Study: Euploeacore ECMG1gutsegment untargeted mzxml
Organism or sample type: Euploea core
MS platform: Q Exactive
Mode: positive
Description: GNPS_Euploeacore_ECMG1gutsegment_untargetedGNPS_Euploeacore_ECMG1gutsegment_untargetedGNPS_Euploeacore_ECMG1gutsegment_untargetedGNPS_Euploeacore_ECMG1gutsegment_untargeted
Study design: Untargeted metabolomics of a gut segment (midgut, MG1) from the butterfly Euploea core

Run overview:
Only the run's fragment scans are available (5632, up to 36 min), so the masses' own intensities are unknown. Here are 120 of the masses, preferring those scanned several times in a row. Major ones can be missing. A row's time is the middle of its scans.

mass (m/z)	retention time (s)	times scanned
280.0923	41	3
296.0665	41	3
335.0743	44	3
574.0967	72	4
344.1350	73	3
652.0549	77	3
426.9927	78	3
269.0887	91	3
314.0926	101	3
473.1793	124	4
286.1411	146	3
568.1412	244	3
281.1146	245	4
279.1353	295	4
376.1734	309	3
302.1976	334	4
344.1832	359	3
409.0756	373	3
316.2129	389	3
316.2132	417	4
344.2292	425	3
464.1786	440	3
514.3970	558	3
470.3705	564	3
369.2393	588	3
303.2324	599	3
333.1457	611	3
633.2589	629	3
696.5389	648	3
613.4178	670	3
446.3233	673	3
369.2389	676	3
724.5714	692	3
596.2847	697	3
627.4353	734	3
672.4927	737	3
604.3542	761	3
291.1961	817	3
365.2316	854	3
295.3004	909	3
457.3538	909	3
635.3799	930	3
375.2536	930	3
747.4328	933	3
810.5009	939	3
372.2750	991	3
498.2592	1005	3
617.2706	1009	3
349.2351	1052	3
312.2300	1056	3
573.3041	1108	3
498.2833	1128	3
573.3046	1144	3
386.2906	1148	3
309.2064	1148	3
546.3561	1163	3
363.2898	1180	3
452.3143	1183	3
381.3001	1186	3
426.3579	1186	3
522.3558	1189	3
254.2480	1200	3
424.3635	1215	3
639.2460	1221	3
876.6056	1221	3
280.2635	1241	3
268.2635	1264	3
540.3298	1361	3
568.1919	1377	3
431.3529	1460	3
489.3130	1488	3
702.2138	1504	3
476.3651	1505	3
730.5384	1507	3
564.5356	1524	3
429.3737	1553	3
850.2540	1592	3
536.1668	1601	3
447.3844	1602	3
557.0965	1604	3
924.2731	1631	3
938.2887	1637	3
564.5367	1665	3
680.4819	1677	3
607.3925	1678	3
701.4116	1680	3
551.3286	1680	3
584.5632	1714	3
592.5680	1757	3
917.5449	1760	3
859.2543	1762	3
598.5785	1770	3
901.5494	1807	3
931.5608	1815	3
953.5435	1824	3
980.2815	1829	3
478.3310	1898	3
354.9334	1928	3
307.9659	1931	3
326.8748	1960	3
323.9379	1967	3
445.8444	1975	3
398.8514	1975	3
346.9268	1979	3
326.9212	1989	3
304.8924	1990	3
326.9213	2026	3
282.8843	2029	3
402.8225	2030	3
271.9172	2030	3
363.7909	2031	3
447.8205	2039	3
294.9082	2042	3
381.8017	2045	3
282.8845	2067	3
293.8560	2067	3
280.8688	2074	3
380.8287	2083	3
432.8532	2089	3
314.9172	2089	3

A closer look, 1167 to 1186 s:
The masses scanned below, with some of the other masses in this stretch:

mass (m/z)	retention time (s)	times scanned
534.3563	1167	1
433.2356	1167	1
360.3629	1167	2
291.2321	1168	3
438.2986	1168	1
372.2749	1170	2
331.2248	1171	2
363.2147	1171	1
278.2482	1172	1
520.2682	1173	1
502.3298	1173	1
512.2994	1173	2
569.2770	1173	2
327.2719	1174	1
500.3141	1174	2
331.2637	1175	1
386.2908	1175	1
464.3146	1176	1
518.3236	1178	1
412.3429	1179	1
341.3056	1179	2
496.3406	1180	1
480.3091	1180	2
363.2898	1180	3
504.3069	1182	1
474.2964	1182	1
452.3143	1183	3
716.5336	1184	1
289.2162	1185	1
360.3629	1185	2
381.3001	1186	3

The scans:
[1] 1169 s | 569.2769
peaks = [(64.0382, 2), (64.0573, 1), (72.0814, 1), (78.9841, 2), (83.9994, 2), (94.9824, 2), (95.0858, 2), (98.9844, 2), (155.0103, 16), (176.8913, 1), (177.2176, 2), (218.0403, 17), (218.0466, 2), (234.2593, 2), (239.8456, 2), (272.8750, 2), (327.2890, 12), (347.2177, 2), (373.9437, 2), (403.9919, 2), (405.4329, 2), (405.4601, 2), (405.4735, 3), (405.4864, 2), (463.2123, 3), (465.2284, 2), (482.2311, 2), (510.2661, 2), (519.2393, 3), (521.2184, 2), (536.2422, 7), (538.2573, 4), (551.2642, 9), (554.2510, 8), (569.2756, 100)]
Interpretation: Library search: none. Candidate ion formulas, none certain: C27H46NaO9S+, score 0.12. By mass alone: 95.0858 C7H11+, 72.0814 C4H10N+.

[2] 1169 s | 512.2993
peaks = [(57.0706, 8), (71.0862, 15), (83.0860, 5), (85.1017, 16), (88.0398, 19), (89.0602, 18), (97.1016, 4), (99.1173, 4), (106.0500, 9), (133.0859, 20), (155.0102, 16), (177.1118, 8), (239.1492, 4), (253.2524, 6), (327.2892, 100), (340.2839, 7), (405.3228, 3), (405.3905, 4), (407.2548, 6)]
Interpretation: A weak lead: LPS 17:0, C23H46NO9P, [M+H]+. (p = 0.54).
Fragment ions:
57.0706 = C4H9+
71.0862 = C5H11+
83.0860 = C6H11+
85.1017 = C6H13+
88.0398 = C3H6NO2+
89.0602 = C4H9O2+
106.0500 = C3H8NO3+
133.0859 = C6H13O3+
155.0102 = C3H8O5P+
177.1118 = C8H17O4+
253.2524 = C17H33O+
327.2892 = C20H39O3+
340.2839 = C20H38NO3+
407.2548 = C20H40O6P+

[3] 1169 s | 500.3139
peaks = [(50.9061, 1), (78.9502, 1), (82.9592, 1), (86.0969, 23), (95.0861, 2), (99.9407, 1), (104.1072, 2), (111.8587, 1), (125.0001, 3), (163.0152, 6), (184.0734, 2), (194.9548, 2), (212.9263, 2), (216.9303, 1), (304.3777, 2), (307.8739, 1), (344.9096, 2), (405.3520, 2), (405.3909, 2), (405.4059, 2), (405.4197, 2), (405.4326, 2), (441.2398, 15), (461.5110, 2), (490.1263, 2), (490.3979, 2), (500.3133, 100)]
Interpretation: Ion formula probably C24H48NNaO6P+. This ion alone may not settle the call. (p = 0.63).
Fragment ions:
86.0969 = C5H12N+
95.0861 = C7H11+
104.1072 = C5H14NO+
441.2398 = C21H39NaO6P+ (loss of C3H9N)
500.3133 = C24H48NNaO6P+ precursor

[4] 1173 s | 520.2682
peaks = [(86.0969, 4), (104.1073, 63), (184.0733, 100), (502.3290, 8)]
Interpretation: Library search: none. Candidate ion formulas, none certain: C24H43NO9P+, score 0.71. The first would be C24H42NO9P as [M+H]+. Assuming C24H43NO9P+: peaks explained: 184.0733 C5H15NO4P+, 104.1073 C5H14NO+, 86.0969 C5H12N+.

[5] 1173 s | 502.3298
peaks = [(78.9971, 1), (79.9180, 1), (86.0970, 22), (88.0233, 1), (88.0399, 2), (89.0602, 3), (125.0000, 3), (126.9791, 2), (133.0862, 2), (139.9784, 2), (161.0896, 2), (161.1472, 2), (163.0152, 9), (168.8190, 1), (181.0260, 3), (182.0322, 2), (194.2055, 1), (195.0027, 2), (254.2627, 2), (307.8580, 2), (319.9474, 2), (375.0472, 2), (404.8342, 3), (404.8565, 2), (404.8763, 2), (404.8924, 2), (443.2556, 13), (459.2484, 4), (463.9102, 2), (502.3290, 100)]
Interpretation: Likely the lipid LPC 18:2 (C26H50NO7P, [M+H-H2O]+). (p = 0.75).
Fragment ions:
86.0970 = C5H12N+
88.0399 = C3H6NO2+
125.0000 = C2H6O4P+
126.9791 = CH4O5P+
163.0152 = C5H8O4P+
181.0260 = C5H10O5P+
443.2556 = C23H40O6P+ (loss of C3H9N)
502.3290 = C26H49NO6P+ precursor

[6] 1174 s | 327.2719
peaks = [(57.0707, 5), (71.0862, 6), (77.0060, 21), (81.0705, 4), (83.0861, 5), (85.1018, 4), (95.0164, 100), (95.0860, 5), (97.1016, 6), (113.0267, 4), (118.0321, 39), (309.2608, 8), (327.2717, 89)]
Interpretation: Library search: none. No formula scored well. By mass alone: 97.1016 C7H13+, 95.0860 C7H11+, 83.0861 C6H11+, 71.0862 C5H11+.

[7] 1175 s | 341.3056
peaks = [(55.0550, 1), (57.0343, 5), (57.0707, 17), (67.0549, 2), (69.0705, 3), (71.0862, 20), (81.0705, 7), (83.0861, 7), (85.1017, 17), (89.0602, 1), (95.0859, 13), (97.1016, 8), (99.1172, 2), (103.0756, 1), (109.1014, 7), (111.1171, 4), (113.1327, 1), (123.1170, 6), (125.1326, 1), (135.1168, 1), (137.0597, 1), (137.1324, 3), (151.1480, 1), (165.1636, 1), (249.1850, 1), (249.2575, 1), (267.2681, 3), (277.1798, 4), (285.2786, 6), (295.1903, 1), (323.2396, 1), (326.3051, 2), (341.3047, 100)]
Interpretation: A weak lead: MG 18:0, C21H42O4, [M+H-H2O]+. (p = 0.53).
Fragment ions:
57.0343 = C3H5O+
57.0707 = C4H9+
67.0549 = C5H7+
69.0705 = C5H9+
71.0862 = C5H11+
81.0705 = C6H9+
83.0861 = C6H11+
85.1017 = C6H13+
95.0859 = C7H11+
97.1016 = C7H13+
99.1172 = C7H15+
103.0756 = C5H11O2+
109.1014 = C8H13+
111.1171 = C8H15+
113.1327 = C8H17+
123.1170 = C9H15+
125.1326 = C9H17+
135.1168 = C10H15+
137.1324 = C10H17+
267.2681 = C18H35O+ (loss of C3H6O2)
285.2786 = C18H37O2+ (loss of C3H4O)
341.3047 = C21H41O3+ precursor

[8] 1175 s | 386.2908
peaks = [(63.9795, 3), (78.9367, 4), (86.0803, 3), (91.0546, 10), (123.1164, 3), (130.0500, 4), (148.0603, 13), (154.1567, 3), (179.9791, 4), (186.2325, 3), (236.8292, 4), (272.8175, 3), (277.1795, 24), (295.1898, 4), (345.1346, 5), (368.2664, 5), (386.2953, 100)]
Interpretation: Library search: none. Candidate ion formulas, none certain: C21H40NO5+, score 0.17. By mass alone: 130.0500 C5H8NO3+, 123.1164 C9H15+, 91.0546 C7H7+. Commonly read as 91.0546 (benzyl or tropylium), though other structures fit.

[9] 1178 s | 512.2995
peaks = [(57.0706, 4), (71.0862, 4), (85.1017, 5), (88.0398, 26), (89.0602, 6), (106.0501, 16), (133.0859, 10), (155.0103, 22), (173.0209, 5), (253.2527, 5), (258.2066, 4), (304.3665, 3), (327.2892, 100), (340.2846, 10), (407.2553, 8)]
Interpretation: A weak lead: LPS 17:0, C23H46NO9P, [M+H]+. (p = 0.55).
Fragment ions:
57.0706 = C4H9+
71.0862 = C5H11+
85.1017 = C6H13+
88.0398 = C3H6NO2+
89.0602 = C4H9O2+
106.0501 = C3H8NO3+
133.0859 = C6H13O3+
155.0103 = C3H8O5P+
173.0209 = C3H10O6P+
253.2527 = C17H33O+
327.2892 = C20H39O3+
340.2846 = C20H38NO3+
407.2553 = C20H40O6P+

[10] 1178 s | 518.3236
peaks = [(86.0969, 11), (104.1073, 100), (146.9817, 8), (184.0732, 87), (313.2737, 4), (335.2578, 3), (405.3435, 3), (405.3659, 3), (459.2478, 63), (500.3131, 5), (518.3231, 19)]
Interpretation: A weak lead: LPC 16:0, C24H50NO7P, [M+Na]+. (p = 0.69).
Fragment ions:
86.0969 = C5H12N+
104.1073 = C5H14NO+
146.9817 = C2H5NaO4P+
313.2737 = C19H37O3+
459.2478 = C21H41NaO7P+ (loss of C3H9N)
500.3131 = C24H48NNaO6P+ (loss of H2O)
518.3231 = C24H50NNaO7P+ precursor

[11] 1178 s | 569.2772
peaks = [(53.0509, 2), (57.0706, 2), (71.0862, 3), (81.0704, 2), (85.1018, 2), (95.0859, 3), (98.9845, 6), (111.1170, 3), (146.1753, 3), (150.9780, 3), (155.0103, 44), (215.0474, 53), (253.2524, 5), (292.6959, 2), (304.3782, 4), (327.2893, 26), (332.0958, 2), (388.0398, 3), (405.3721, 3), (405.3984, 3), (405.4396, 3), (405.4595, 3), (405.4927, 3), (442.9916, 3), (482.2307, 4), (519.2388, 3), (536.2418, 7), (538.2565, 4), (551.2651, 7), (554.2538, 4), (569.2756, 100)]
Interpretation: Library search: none. Candidate ion formulas, none certain: C27H46NaO9S+, score 0.30. Precursor loses H2O to 551.2651. By mass alone: 111.1170 C8H15+, 95.0859 C7H11+, 71.0862 C5H11+.

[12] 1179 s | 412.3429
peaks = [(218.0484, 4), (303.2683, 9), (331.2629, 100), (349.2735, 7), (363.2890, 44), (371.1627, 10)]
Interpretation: C24H46NO4+; most likely C24H42O4 as [M+NH4]+. No structure assigned. (p = 0.98).
Fragment ions:
303.2683 = C21H35O+
331.2629 = C22H35O2+
349.2735 = C22H37O3+
363.2890 = C23H39O3+
Structure candidates for C24H42O4 [M+NH4]+, most likely first:
dimethyl docosa-10,12-dienedioate, COC(=O)CCCCCCCCC=CC=CCCCCCCCCC(=O)OC (0.28)
dimethyl 2,3-bis(non-8-enyl)butanedioate, C=CCCCCCCCC(C(=O)OC)C(CCCCCCCC=C)C(=O)OC (0.03)
not listed (0.69)

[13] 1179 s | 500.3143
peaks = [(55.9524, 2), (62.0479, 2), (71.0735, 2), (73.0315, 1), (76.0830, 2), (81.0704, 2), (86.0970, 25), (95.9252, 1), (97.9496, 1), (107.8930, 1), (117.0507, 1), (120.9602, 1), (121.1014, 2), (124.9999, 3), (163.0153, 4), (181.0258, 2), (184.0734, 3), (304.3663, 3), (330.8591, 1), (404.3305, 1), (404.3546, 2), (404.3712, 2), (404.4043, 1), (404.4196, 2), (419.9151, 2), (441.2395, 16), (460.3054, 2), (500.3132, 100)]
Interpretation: A weak lead: LPC 18:3, C26H48NO7P, [M+H-H2O]+. (p = 0.63).
Fragment ions:
81.0704 = C6H9+
86.0970 = C5H12N+
121.1014 = C9H13+
124.9999 = C2H6O4P+
163.0153 = C5H8O4P+
181.0258 = C5H10O5P+
184.0734 = C5H15NO4P+
404.3546 = C26H46NO2+ (loss of HO4P)
441.2395 = C23H38O6P+ (loss of C3H9N)
500.3132 = C26H47NO6P+ precursor

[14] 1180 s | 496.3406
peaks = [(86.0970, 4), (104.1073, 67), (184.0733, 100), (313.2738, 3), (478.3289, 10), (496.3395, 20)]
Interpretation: [M+H]+ of LPC 16:0, C24H50NO7P (rule-based lipid annotation). Branching and the place of the chain on the backbone are not determined.
Fragment ions:
104.1073 = C5H14NO+
184.0733 = C5H15NO4P+
478.3289 = C24H49NO6P+ (loss of H2O)
496.3395 = C24H51NO7P+ precursor

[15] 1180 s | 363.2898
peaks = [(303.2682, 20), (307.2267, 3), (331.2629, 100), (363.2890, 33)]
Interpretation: The ion is C23H39O3+. (p = 1.00). Likely class: Fatty Acyls.
Fragment ions:
303.2682 = C21H35O+ (loss of C2H4O2)
331.2629 = C22H35O2+ (loss of CH4O)
363.2890 = C23H39O3+ precursor

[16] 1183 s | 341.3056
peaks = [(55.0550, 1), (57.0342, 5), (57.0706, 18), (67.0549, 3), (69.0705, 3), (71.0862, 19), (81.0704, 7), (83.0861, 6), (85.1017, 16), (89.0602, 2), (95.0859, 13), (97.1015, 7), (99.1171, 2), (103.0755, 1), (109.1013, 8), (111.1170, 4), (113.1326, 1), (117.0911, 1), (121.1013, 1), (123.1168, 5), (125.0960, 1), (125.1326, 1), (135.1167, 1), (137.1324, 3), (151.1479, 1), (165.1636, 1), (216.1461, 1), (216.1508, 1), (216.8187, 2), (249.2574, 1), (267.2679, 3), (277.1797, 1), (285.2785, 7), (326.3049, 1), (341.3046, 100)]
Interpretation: The ion is C21H41O3+. (p = 1.00). Likely class: Glycerolipids.
Fragment ions:
57.0342 = C3H5O+
57.0706 = C4H9+
67.0549 = C5H7+
69.0705 = C5H9+
71.0862 = C5H11+
81.0704 = C6H9+
83.0861 = C6H11+
85.1017 = C6H13+
95.0859 = C7H11+
97.1015 = C7H13+
99.1171 = C7H15+
103.0755 = C5H11O2+
109.1013 = C8H13+
111.1170 = C8H15+
113.1326 = C8H17+
123.1168 = C9H15+
125.1326 = C9H17+
137.1324 = C10H17+
151.1479 = C11H19+
249.2574 = C18H33+ (loss of C3H8O3)
267.2679 = C18H35O+ (loss of C3H6O2)
285.2785 = C18H37O2+ (loss of C3H4O)
341.3046 = C21H41O3+ precursor

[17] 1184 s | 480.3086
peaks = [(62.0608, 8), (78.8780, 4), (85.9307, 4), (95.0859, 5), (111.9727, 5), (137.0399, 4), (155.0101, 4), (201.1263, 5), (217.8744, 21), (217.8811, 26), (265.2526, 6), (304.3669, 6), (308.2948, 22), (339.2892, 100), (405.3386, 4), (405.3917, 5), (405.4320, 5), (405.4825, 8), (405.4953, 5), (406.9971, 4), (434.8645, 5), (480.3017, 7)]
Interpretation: LPE 18:1, C23H46NO7P, [M+H]+; lysophosphatidylethanolamine by its class-specific fragments. The chain is known only by its carbons and double bonds.
Fragment ions:
62.0608 = C2H8NO+
95.0859 = C7H11+
155.0101 = C3H8O5P+
265.2526 = C18H33O+
308.2948 = C20H38NO+
339.2892 = C21H39O3+

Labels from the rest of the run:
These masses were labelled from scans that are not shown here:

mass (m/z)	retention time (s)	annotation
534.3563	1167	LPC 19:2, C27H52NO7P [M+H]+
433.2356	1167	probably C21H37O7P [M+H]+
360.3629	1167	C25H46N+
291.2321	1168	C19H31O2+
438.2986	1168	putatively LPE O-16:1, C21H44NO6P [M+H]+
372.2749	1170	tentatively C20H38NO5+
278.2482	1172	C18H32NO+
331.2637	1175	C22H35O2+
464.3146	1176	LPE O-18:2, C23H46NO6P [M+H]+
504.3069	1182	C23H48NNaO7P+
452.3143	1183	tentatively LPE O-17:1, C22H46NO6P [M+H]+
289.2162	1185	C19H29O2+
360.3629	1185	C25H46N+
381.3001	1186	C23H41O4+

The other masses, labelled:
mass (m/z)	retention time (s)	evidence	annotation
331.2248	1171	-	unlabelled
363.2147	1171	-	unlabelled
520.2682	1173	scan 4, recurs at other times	unlabelled (perhaps background, or a peak's tail)
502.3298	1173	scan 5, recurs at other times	likely LPC 18:2, C26H50NO7P [M+H-H2O]+ (perhaps background, or a peak's tail)
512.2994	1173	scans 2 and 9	tentatively LPS 17:0, C23H46NO9P [M+H]+
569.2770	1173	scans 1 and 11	unlabelled
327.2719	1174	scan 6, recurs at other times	unlabelled (perhaps background, or a peak's tail)
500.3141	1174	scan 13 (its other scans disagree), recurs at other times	tentatively LPC 18:3, C26H48NO7P [M+H-H2O]+ (perhaps background, or a peak's tail)
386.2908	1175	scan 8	unlabelled
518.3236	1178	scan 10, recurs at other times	tentatively LPC 16:0, C24H50NO7P [M+Na]+ (perhaps background, or a peak's tail)
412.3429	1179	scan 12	probably C24H42O4 [M+NH4]+
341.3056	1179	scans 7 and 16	tentatively MG 18:0, C21H42O4 [M+H-H2O]+
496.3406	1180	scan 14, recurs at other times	LPC 16:0, C24H50NO7P [M+H]+ (perhaps background, or a peak's tail)
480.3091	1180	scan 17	LPE 18:1, C23H46NO7P [M+H]+
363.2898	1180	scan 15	C23H39O3+
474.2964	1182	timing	probably [M+Na]+ of the molecule that gives 452.3143 (tentatively LPE O-17:1)
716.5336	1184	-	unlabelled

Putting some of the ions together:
- At 1183 s, 2 masses probably come from one molecule, tentatively LPE O-17:1 (C22H46NO6P): 452.3143 [M+H]+ and 474.2964 [M+Na]+.